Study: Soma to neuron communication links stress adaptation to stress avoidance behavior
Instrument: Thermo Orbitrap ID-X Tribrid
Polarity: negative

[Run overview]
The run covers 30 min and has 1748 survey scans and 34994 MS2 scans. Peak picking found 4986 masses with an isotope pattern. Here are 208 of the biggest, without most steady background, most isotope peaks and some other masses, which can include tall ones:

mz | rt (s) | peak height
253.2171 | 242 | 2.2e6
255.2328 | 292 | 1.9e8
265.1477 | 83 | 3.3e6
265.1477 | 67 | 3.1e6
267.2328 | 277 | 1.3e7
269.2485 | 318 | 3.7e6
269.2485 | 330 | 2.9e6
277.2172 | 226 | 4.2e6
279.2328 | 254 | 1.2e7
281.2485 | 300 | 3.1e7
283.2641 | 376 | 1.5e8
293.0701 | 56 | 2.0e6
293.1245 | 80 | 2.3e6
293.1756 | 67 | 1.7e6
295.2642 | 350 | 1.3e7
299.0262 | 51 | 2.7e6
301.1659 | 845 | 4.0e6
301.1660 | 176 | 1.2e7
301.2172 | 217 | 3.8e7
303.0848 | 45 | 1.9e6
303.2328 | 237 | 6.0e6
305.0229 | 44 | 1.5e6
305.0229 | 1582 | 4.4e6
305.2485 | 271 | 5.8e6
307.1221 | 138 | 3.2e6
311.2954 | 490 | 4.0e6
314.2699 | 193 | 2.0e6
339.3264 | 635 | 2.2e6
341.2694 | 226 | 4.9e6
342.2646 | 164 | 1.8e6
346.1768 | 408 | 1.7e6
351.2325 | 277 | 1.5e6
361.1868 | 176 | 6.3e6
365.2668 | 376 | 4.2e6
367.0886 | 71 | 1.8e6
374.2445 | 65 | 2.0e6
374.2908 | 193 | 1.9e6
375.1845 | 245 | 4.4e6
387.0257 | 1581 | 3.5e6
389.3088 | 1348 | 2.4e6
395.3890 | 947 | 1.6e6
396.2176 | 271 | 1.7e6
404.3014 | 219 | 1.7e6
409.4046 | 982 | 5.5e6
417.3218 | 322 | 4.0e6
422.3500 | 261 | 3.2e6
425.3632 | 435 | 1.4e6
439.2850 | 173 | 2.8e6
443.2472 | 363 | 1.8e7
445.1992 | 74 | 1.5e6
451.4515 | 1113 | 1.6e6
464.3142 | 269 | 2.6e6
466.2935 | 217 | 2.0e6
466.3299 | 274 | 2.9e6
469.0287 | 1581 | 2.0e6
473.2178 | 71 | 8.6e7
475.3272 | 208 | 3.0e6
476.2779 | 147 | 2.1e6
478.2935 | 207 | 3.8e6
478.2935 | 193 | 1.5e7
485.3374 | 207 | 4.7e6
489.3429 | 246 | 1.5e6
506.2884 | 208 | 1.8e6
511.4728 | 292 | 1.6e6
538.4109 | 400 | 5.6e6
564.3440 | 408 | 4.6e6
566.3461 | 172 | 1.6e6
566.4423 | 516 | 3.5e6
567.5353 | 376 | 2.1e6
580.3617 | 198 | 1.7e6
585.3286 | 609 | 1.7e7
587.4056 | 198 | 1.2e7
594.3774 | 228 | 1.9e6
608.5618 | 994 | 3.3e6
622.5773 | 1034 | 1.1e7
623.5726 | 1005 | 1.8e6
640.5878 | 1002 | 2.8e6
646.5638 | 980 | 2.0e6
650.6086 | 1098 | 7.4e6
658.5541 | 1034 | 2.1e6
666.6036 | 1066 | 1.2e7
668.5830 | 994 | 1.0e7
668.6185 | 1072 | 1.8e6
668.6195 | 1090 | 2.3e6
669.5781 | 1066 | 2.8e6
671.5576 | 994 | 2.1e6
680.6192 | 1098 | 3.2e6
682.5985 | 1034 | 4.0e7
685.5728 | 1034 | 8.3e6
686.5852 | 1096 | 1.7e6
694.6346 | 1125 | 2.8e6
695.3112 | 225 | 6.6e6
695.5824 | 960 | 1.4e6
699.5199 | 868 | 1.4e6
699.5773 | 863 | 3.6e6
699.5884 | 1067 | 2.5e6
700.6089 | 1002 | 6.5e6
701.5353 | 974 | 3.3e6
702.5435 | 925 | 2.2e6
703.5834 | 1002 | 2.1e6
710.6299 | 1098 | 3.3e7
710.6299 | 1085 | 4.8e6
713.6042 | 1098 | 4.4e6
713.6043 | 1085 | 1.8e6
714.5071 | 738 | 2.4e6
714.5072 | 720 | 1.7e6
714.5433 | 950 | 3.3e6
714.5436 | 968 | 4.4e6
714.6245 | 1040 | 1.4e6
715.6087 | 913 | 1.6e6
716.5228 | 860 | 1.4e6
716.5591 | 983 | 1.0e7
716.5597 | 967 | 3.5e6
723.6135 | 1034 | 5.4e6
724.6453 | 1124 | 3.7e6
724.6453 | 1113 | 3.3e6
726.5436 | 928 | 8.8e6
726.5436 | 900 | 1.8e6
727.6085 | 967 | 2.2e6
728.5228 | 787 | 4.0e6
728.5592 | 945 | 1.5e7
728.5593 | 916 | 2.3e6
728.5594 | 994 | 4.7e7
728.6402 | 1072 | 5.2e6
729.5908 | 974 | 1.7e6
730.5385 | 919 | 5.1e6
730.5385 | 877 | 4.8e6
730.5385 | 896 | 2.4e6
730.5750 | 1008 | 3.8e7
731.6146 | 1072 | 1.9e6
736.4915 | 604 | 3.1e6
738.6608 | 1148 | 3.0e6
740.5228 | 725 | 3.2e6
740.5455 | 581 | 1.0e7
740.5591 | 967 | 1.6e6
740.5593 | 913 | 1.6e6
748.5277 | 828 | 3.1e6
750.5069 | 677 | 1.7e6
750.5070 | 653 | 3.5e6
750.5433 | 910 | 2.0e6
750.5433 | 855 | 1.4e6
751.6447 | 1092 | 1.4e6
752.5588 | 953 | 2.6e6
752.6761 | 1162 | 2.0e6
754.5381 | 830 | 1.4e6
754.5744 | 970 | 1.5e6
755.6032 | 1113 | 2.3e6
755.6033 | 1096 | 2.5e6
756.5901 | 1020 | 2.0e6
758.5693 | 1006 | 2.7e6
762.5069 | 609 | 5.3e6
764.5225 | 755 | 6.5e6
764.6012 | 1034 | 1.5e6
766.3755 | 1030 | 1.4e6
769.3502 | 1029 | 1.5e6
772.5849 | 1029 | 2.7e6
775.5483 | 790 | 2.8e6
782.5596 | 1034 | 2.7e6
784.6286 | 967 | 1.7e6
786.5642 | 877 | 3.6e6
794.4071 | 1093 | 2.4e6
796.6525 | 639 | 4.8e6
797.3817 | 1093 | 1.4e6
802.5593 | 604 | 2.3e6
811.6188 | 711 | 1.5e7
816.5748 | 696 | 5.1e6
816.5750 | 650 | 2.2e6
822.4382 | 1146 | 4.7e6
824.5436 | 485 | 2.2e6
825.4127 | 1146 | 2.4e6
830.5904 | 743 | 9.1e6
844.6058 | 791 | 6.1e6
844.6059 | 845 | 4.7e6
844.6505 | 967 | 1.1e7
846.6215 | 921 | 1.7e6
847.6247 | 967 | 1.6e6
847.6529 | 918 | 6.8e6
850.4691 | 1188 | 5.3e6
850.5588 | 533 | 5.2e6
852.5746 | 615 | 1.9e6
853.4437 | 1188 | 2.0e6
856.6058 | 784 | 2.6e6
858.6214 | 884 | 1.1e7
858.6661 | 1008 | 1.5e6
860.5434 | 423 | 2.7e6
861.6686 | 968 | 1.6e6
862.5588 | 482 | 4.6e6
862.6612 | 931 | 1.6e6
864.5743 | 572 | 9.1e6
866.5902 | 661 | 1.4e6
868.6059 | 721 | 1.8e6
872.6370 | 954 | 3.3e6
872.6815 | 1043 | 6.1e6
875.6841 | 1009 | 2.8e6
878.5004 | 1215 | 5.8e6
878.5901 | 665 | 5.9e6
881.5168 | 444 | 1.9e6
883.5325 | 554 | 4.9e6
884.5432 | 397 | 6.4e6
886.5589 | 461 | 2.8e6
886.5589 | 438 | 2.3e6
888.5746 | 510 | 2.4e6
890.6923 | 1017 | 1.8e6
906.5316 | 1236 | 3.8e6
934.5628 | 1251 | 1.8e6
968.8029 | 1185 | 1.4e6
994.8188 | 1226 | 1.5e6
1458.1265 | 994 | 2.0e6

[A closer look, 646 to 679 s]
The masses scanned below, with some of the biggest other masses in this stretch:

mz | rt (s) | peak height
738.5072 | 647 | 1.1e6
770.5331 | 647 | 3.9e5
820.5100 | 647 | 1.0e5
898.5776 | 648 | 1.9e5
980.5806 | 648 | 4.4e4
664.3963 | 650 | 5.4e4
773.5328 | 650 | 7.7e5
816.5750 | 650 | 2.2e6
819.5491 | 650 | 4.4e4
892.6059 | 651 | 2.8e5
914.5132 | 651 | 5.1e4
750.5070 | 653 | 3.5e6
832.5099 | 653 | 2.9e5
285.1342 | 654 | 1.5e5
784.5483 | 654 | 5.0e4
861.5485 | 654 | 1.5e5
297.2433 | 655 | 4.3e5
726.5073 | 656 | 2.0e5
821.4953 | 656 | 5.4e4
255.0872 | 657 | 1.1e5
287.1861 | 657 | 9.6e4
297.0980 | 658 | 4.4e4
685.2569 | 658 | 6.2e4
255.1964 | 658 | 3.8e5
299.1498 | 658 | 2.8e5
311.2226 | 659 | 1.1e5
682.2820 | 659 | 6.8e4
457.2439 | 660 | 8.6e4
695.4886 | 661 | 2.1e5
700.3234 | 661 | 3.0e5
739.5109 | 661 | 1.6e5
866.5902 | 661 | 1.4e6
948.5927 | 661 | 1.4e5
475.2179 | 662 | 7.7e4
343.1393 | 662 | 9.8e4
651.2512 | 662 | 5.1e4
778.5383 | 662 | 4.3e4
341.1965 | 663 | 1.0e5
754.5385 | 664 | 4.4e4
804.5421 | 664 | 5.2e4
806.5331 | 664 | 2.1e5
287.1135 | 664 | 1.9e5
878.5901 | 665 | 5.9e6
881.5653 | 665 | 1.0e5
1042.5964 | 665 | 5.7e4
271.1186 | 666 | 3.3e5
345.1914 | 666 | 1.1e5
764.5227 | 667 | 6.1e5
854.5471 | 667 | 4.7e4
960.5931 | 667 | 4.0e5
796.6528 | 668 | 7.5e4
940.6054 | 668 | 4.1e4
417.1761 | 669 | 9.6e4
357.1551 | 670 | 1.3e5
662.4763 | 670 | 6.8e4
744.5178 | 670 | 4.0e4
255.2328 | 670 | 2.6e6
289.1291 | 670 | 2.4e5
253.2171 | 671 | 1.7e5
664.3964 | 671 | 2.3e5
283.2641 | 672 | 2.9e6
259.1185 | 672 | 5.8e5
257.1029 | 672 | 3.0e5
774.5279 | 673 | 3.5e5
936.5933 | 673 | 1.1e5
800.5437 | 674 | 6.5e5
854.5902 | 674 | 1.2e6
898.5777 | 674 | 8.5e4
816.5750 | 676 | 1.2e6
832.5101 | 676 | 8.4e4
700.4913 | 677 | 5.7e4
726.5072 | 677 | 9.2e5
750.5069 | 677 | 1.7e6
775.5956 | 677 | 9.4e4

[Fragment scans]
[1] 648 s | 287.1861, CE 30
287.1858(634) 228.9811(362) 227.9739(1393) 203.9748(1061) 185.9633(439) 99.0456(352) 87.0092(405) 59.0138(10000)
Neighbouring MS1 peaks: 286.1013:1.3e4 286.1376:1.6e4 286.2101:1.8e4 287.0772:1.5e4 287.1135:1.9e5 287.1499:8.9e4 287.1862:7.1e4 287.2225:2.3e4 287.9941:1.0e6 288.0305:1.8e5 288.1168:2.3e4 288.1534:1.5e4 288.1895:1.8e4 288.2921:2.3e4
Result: Best ion formula, uncertain: C15H27O5-. Another ion of the same compound would help confirm this. Estimated probability 0.82. The spectrum may be mixed.
Annotated peaks:
  m/z 59.0138 C2H3O2-
  m/z 87.0092 C3H3O3-
  m/z 287.1858 C15H27O5- precursor

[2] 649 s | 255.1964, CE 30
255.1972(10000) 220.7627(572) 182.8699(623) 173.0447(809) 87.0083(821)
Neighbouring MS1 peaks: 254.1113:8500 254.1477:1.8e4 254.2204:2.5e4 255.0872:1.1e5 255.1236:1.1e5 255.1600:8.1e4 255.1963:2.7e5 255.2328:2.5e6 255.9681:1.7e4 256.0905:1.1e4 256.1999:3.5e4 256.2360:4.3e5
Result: Best ion formula, uncertain: C15H27O3-. The spectrum may be mixed.

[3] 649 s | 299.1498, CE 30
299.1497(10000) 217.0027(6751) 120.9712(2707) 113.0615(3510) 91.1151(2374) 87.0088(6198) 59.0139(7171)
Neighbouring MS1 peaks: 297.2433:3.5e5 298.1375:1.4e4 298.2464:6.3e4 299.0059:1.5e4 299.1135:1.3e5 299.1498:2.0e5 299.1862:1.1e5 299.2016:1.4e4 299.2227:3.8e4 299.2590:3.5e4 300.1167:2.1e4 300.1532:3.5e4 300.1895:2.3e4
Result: The ion is C15H23O6-. This scan alone may not settle the call. Estimated probability 0.96. The spectrum may be mixed.
Annotated peaks:
  m/z 59.0139 C2H3O2-
  m/z 87.0088 C3H3O3-
  m/z 113.0615 C6H9O2-
  m/z 299.1497 C15H23O6- precursor

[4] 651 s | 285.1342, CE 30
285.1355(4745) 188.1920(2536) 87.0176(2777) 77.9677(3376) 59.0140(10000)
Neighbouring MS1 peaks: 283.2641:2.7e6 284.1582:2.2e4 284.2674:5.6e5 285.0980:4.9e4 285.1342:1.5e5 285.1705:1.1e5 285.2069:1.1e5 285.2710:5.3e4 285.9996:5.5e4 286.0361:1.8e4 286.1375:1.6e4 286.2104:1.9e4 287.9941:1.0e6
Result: The ion is C14H21O6-. This scan alone may not settle the call. Estimated probability 0.90. The spectrum may be mixed.
Annotated peaks:
  m/z 59.0140 C2H3O2-
  m/z 285.1355 C14H21O6- precursor

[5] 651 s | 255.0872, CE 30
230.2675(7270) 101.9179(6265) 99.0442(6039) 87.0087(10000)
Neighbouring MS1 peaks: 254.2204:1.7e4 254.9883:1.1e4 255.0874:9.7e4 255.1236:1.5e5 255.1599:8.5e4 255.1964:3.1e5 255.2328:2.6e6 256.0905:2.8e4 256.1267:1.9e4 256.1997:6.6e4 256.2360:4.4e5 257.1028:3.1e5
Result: Best ion formula, uncertain: C12H15O6-. Estimated probability 0.72. The spectrum may be mixed.
Annotated peaks:
  m/z 87.0087 C3H3O3-
  m/z 99.0442 C5H7O2-

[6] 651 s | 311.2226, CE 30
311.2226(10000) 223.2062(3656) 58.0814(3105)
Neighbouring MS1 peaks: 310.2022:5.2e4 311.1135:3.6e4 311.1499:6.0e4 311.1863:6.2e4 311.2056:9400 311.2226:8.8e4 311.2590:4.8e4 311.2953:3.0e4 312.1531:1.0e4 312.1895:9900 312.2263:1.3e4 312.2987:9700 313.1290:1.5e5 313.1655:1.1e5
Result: The ion is C18H31O4-. This scan alone may not settle the call. Estimated probability 0.95. The spectrum may be mixed.
Annotated peaks:
  m/z 223.2062 C15H27O- loss of C3H4O3
  m/z 311.2226 C18H31O4- precursor

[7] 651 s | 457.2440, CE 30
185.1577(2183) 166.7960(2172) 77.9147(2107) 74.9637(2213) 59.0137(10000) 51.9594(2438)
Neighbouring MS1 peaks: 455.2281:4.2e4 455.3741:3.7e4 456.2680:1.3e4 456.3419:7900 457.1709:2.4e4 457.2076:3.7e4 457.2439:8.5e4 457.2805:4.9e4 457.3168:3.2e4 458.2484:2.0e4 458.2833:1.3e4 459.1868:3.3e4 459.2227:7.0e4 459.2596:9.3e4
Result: Best ion formula, uncertain: C23H37O9-. This scan alone may not settle the call. Some main peaks are unassigned, so the spectrum may be mixed. The spectrum may be mixed.

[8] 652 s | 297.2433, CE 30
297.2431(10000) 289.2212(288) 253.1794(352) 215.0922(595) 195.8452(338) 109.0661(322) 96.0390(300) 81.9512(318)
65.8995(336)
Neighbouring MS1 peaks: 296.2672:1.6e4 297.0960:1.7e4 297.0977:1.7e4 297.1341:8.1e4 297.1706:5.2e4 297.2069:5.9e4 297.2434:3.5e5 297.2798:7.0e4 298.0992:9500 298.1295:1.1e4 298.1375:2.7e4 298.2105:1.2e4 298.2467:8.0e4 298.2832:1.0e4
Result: Best ion formula, uncertain: C18H33O3-.

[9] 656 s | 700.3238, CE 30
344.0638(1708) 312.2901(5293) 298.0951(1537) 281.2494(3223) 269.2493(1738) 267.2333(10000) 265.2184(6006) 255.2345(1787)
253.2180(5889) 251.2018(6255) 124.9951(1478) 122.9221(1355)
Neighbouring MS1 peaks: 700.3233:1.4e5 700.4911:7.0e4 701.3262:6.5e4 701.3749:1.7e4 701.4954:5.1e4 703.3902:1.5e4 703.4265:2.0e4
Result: Formula C38H45F2N7O2S ([M-H]-), rings plus double bonds: 19. No structure assigned.
Annotated peaks:
  m/z 253.2180 C16H29O2-
  m/z 265.2184 C10H29N6S-
  m/z 267.2333 C17H31O2-
  m/z 269.2493 C17H33O2-
  m/z 281.2494 C18H33O2-
  m/z 298.0951 C12H14F2N5S-

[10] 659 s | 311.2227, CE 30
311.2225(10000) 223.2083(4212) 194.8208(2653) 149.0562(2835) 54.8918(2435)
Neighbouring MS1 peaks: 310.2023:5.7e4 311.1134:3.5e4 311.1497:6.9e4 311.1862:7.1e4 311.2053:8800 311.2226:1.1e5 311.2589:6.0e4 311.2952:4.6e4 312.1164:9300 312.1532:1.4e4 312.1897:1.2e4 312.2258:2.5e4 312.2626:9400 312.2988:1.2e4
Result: The ion is C18H31O4-. This scan alone may not settle the call. The spectrum may be mixed.

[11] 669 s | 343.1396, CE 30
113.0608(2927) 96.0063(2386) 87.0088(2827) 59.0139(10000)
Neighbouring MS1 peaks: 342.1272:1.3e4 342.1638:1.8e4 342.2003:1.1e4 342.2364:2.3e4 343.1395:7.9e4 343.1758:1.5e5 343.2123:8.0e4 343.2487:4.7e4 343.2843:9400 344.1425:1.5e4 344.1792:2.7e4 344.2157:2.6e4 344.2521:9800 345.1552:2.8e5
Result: Best ion formula, uncertain: C16H23O8-. Estimated probability 0.90. The spectrum may be mixed.
Annotated peaks:
  m/z 59.0139 C2H3O2-
  m/z 87.0088 C3H3O3-
  m/z 113.0608 C6H9O2-

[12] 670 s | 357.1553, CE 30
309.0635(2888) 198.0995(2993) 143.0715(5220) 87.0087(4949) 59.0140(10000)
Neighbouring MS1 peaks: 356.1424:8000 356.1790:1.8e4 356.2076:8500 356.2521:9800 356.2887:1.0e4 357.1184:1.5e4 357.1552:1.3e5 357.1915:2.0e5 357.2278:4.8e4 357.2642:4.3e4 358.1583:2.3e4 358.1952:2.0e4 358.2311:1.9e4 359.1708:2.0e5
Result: Best ion formula, uncertain: C17H25O8-. Estimated probability 0.54. The spectrum may be mixed.
Annotated peaks:
  m/z 59.0140 C2H3O2-
  m/z 87.0087 C3H3O3-
  m/z 143.0715 C7H11O3-

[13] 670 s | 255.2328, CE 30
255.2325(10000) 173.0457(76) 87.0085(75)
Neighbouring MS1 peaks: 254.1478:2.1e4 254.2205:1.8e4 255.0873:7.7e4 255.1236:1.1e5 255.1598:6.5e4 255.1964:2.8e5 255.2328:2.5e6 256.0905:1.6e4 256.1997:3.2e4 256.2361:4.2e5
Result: Best ion formula, uncertain: C16H31O2-. This scan alone may not settle the call.

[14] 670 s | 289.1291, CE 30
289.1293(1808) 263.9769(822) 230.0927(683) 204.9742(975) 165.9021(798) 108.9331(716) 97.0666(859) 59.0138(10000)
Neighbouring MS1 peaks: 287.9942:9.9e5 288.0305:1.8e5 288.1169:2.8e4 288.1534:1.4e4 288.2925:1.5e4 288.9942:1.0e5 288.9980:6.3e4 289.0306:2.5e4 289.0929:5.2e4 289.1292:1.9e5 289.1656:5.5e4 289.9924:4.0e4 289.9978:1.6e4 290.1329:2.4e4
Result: Best ion formula, uncertain: C13H21O7-. Estimated probability 0.65. The spectrum may be mixed.
Annotated peaks:
  m/z 59.0138 C2H3O2-
  m/z 97.0666 C6H9O-
  m/z 289.1293 C13H21O7- precursor

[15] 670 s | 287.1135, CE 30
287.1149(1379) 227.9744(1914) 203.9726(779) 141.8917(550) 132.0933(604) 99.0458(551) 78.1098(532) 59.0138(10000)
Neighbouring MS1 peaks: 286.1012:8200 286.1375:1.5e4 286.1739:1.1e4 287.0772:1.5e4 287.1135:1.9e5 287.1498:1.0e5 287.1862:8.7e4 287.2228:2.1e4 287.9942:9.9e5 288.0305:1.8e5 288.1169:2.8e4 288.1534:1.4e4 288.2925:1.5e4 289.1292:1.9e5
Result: Best ion formula, uncertain: C13H19O7-. Estimated probability 0.56. The spectrum may be mixed.
Annotated peaks:
  m/z 59.0138 C2H3O2-
  m/z 99.0458 C5H7O2-
  m/z 287.1149 C13H19O7- precursor

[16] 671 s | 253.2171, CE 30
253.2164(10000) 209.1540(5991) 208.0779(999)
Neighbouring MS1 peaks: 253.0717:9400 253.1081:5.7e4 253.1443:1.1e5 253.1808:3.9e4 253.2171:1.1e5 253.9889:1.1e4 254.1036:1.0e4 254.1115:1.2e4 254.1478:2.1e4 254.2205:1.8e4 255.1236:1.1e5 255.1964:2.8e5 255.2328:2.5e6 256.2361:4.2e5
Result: Likely formula C16H30O2 ([M-H]-, ion C16H29O2-). This scan alone may not settle the call. Estimated probability 0.75. The spectrum may be mixed.
Annotated peaks:
  m/z 209.1540 C13H21O2- loss of C3H8
  m/z 253.2164 C16H29O2- precursor

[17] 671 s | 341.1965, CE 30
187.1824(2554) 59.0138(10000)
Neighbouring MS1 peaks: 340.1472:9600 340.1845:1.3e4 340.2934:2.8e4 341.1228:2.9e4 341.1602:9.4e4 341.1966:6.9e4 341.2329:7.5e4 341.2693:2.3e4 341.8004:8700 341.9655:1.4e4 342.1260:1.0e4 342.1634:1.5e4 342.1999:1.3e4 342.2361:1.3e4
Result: The ion is C18H29O6-. This scan alone may not settle the call. Estimated probability 0.96. The spectrum may be mixed.
Annotated peaks:
  m/z 59.0138 C2H3O2-

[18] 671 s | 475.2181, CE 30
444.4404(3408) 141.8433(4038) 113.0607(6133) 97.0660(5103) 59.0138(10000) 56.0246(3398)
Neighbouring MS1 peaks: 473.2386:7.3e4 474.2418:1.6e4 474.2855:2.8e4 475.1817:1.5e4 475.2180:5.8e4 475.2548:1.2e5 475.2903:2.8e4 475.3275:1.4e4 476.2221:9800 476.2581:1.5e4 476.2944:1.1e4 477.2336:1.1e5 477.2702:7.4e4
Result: The ion is C22H35O11-. This scan alone may not settle the call. Estimated probability 0.95. The spectrum may be mixed.
Annotated peaks:
  m/z 59.0138 C2H3O2-
  m/z 97.0660 C6H9O-
  m/z 113.0607 C6H9O2-

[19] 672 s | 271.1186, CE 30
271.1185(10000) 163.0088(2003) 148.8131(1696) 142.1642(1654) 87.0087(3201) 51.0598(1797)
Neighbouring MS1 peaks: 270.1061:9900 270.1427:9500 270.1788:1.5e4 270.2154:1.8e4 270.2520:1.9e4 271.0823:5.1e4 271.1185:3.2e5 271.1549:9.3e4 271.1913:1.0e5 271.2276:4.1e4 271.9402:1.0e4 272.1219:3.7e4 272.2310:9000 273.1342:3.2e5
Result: The ion is C13H19O6-. This scan alone may not settle the call.

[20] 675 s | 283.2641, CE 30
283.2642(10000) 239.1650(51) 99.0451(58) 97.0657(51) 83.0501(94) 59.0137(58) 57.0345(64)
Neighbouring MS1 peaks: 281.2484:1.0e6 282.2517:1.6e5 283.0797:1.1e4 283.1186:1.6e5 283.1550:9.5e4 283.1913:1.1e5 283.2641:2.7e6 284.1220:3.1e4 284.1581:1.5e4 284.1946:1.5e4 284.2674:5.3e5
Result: The ion is C18H35O2-. Estimated probability 1.00. Likely class: Fatty Acyls. May be an in-source fragment.
Annotated peaks:
  m/z 57.0345 C3H5O-
  m/z 59.0137 C2H3O2-
  m/z 83.0501 C5H7O-
  m/z 97.0657 C6H9O-
  m/z 99.0451 C5H7O2-
  m/z 283.2642 C18H35O2- precursor

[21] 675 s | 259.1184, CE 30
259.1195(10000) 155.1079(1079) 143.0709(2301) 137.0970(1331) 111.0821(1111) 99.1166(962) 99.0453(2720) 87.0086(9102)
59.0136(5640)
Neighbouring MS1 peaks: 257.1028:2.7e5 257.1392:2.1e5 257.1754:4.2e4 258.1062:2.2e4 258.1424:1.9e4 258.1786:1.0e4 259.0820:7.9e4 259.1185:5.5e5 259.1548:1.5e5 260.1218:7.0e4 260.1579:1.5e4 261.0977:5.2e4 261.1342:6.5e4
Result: The ion is C12H19O6-. Estimated probability 1.00.
Annotated peaks:
  m/z 59.0136 C2H3O2-
  m/z 87.0086 C3H3O3-
  m/z 99.0453 C5H7O2-
  m/z 111.0821 C7H11O-
  m/z 137.0970 C9H13O-
  m/z 143.0709 C7H11O3-
  m/z 155.1079 C9H15O2-
  m/z 259.1195 C12H19O6- precursor

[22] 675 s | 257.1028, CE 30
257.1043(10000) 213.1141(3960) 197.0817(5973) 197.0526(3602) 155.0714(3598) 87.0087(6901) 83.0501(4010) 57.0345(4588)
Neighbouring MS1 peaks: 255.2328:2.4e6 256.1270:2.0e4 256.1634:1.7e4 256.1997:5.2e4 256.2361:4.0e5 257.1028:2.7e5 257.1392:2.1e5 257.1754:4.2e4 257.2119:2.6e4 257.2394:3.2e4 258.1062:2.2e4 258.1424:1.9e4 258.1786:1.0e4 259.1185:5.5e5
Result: The ion is C12H17O6-. Estimated probability 0.92.
Annotated peaks:
  m/z 57.0345 C3H5O-
  m/z 83.0501 C5H7O-
  m/z 87.0087 C3H3O3-
  m/z 155.0714 C8H11O3-
  m/z 197.0817 C10H13O4- loss of C2H4O2
  m/z 213.1141 C11H17O4- loss of CO2
  m/z 257.1043 C12H17O6- precursor

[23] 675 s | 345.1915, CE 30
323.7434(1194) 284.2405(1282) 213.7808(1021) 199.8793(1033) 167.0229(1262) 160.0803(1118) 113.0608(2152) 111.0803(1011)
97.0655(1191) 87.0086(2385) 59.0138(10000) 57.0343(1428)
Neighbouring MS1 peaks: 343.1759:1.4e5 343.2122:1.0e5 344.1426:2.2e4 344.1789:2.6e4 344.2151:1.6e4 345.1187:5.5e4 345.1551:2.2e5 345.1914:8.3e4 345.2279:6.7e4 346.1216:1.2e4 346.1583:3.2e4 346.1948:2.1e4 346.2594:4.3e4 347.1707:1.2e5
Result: The ion is C17H29O7-. Estimated probability 0.98.
Annotated peaks:
  m/z 57.0343 C3H5O-
  m/z 59.0138 C2H3O2-
  m/z 87.0086 C3H3O3-
  m/z 97.0655 C6H9O-
  m/z 113.0608 C6H9O2-

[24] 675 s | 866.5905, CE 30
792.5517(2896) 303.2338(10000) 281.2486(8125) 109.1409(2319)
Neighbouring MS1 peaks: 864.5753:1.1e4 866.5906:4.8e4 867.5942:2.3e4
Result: Likely formula C46H82NO8P ([M+CH3COO]-, ion C48H85NO10P-). Estimated probability 0.98. Likely class: Glycerophospholipids.
Annotated peaks:
  m/z 281.2486 C18H33O2-
  m/z 303.2338 C20H31O2-

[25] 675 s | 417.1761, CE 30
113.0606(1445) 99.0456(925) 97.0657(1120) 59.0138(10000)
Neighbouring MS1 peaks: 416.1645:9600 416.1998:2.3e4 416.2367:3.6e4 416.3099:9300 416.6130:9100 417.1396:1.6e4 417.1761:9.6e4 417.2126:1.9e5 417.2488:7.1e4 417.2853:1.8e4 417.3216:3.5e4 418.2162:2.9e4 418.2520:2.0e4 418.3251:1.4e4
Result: The ion is C19H29O10-. Estimated probability 0.99.
Annotated peaks:
  m/z 59.0138 C2H3O2-
  m/z 97.0657 C6H9O-
  m/z 99.0456 C5H7O2-
  m/z 113.0606 C6H9O2-

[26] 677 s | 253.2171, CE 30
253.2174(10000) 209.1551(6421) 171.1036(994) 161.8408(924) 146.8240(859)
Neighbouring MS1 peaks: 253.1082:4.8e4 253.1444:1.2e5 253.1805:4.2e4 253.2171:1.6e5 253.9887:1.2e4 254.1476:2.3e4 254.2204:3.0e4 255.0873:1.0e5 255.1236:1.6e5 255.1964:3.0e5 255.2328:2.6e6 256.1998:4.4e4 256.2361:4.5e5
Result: The ion is C16H29O2-. May be an in-source fragment. Estimated probability 0.98.
Annotated peaks:
  m/z 209.1551 C13H21O2- loss of C3H8
  m/z 253.2174 C16H29O2- precursor

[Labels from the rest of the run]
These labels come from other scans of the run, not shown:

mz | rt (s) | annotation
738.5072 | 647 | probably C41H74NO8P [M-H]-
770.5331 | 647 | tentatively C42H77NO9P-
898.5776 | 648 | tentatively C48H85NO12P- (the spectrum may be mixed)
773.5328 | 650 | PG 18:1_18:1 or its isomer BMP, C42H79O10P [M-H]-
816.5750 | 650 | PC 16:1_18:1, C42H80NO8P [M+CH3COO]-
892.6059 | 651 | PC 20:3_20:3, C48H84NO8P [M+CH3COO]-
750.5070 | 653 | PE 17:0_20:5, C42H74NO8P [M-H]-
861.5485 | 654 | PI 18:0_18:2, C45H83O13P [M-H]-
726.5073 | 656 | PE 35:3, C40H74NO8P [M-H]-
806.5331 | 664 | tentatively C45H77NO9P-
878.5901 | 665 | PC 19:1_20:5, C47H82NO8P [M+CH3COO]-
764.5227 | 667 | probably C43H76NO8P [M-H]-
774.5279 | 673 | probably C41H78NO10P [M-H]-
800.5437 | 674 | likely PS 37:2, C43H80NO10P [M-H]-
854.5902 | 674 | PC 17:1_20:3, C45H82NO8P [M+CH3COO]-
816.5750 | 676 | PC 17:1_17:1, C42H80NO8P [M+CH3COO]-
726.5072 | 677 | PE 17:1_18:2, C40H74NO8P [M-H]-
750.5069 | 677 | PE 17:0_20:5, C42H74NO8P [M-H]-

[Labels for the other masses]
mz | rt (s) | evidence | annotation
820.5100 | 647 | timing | probably [M-H+CH3COONa]- of the molecule that gives 738.5072 (C41H74NO8P)
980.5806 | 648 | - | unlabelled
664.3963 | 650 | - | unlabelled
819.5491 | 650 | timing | probably [M+NO3]- of the molecule that gives 816.5750 (PC 16:1_18:1)
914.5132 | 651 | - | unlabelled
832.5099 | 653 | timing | probably [M-H+CH3COONa]- of the molecule that gives 750.5070 (PE 17:0_20:5)
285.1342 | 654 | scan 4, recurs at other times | probably C14H21O6- (the spectrum may be mixed) (perhaps background, or a peak's tail)
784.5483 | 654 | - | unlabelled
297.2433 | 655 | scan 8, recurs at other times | tentatively C18H33O3- (perhaps background, or a peak's tail)
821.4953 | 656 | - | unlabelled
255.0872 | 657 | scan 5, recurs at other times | tentatively C12H15O6- (the spectrum may be mixed) (perhaps background, or a peak's tail)
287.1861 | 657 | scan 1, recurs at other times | tentatively C15H27O5- (the spectrum may be mixed) (perhaps background, or a peak's tail)
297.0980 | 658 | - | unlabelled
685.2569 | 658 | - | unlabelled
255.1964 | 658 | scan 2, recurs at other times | tentatively C15H27O3- (the spectrum may be mixed) (perhaps background, or a peak's tail)
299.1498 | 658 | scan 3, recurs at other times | probably C15H23O6- (the spectrum may be mixed) (perhaps background, or a peak's tail)
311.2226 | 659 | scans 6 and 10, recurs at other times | probably C18H31O4- (the spectrum may be mixed) (perhaps background, or a peak's tail)
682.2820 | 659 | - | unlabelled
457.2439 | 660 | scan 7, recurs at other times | tentatively C23H37O9- (the spectrum may be mixed) (perhaps background, or a peak's tail)
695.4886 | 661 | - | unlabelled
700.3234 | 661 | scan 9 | probably C38H45F2N7O2S [M-H]-
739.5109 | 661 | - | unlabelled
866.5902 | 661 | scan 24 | probably C46H82NO8P [M+CH3COO]-
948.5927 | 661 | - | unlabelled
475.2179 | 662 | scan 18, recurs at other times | probably C22H35O11- (the spectrum may be mixed) (perhaps background, or a peak's tail)
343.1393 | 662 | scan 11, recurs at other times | tentatively C16H23O8- (the spectrum may be mixed) (perhaps background, or a peak's tail)
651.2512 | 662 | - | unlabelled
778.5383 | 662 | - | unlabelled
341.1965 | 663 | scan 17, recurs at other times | probably C18H29O6- (the spectrum may be mixed) (perhaps background, or a peak's tail)
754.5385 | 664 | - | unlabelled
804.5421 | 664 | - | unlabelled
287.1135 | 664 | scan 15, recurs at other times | tentatively C13H19O7- (the spectrum may be mixed) (perhaps background, or a peak's tail)
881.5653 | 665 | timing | probably [M+NO3]- of the molecule that gives 878.5901 (PC 19:1_20:5)
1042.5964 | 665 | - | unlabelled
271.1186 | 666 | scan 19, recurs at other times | probably C13H19O6- (perhaps background, or a peak's tail)
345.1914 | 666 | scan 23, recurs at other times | C17H29O7- (perhaps background, or a peak's tail)
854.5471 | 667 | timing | probably [M+Cl]- of the molecule that gives 878.5901 (PC 19:1_20:5)
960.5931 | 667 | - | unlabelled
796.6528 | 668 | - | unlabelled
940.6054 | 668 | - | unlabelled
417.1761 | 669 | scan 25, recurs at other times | C19H29O10- (perhaps background, or a peak's tail)
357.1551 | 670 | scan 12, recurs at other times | tentatively C17H25O8- (the spectrum may be mixed) (perhaps background, or a peak's tail)
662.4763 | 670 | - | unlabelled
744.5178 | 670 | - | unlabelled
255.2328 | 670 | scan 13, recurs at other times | tentatively C16H31O2- (perhaps background, or a peak's tail)
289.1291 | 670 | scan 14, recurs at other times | tentatively C13H21O7- (the spectrum may be mixed) (perhaps background, or a peak's tail)
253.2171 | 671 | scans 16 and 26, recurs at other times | probably C16H30O2 [M-H]- (the spectrum may be mixed) (perhaps background, or a peak's tail)
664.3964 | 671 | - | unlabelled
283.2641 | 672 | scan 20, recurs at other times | C18H35O2- (perhaps background, or a peak's tail)
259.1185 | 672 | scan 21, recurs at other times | C12H19O6- (perhaps background, or a peak's tail)
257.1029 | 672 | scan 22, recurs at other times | C12H17O6- (perhaps background, or a peak's tail)
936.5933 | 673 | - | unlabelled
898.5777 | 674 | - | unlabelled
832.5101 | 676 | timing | probably [M-H+CH3COONa]- of the molecule that gives 750.5069 (PE 17:0_20:5)
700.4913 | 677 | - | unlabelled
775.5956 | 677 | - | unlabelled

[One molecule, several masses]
- At 647 s, 2 masses probably come from one molecule, C41H74NO8P: 738.5072 [M-H]- and 820.5100 [M-H+CH3COONa]-.
- At 650 s, 2 masses probably come from one molecule, PC 16:1_18:1 (C42H80NO8P): 816.5750 [M+CH3COO]- and 819.5491 [M+NO3]-.
- At 653 s, 2 masses probably come from one molecule, PE 17:0_20:5 (C42H74NO8P): 750.5070 [M-H]- and 832.5099 [M-H+CH3COONa]-.
- At 665 s, 3 masses probably come from one molecule, PC 19:1_20:5 (C47H82NO8P): 878.5901 [M+CH3COO]-, 854.5471 [M+Cl]- and 881.5653 [M+NO3]-.
- At 677 s, 2 masses probably come from one molecule, PE 17:0_20:5 (C42H74NO8P): 750.5069 [M-H]- and 832.5101 [M-H+CH3COONa]-.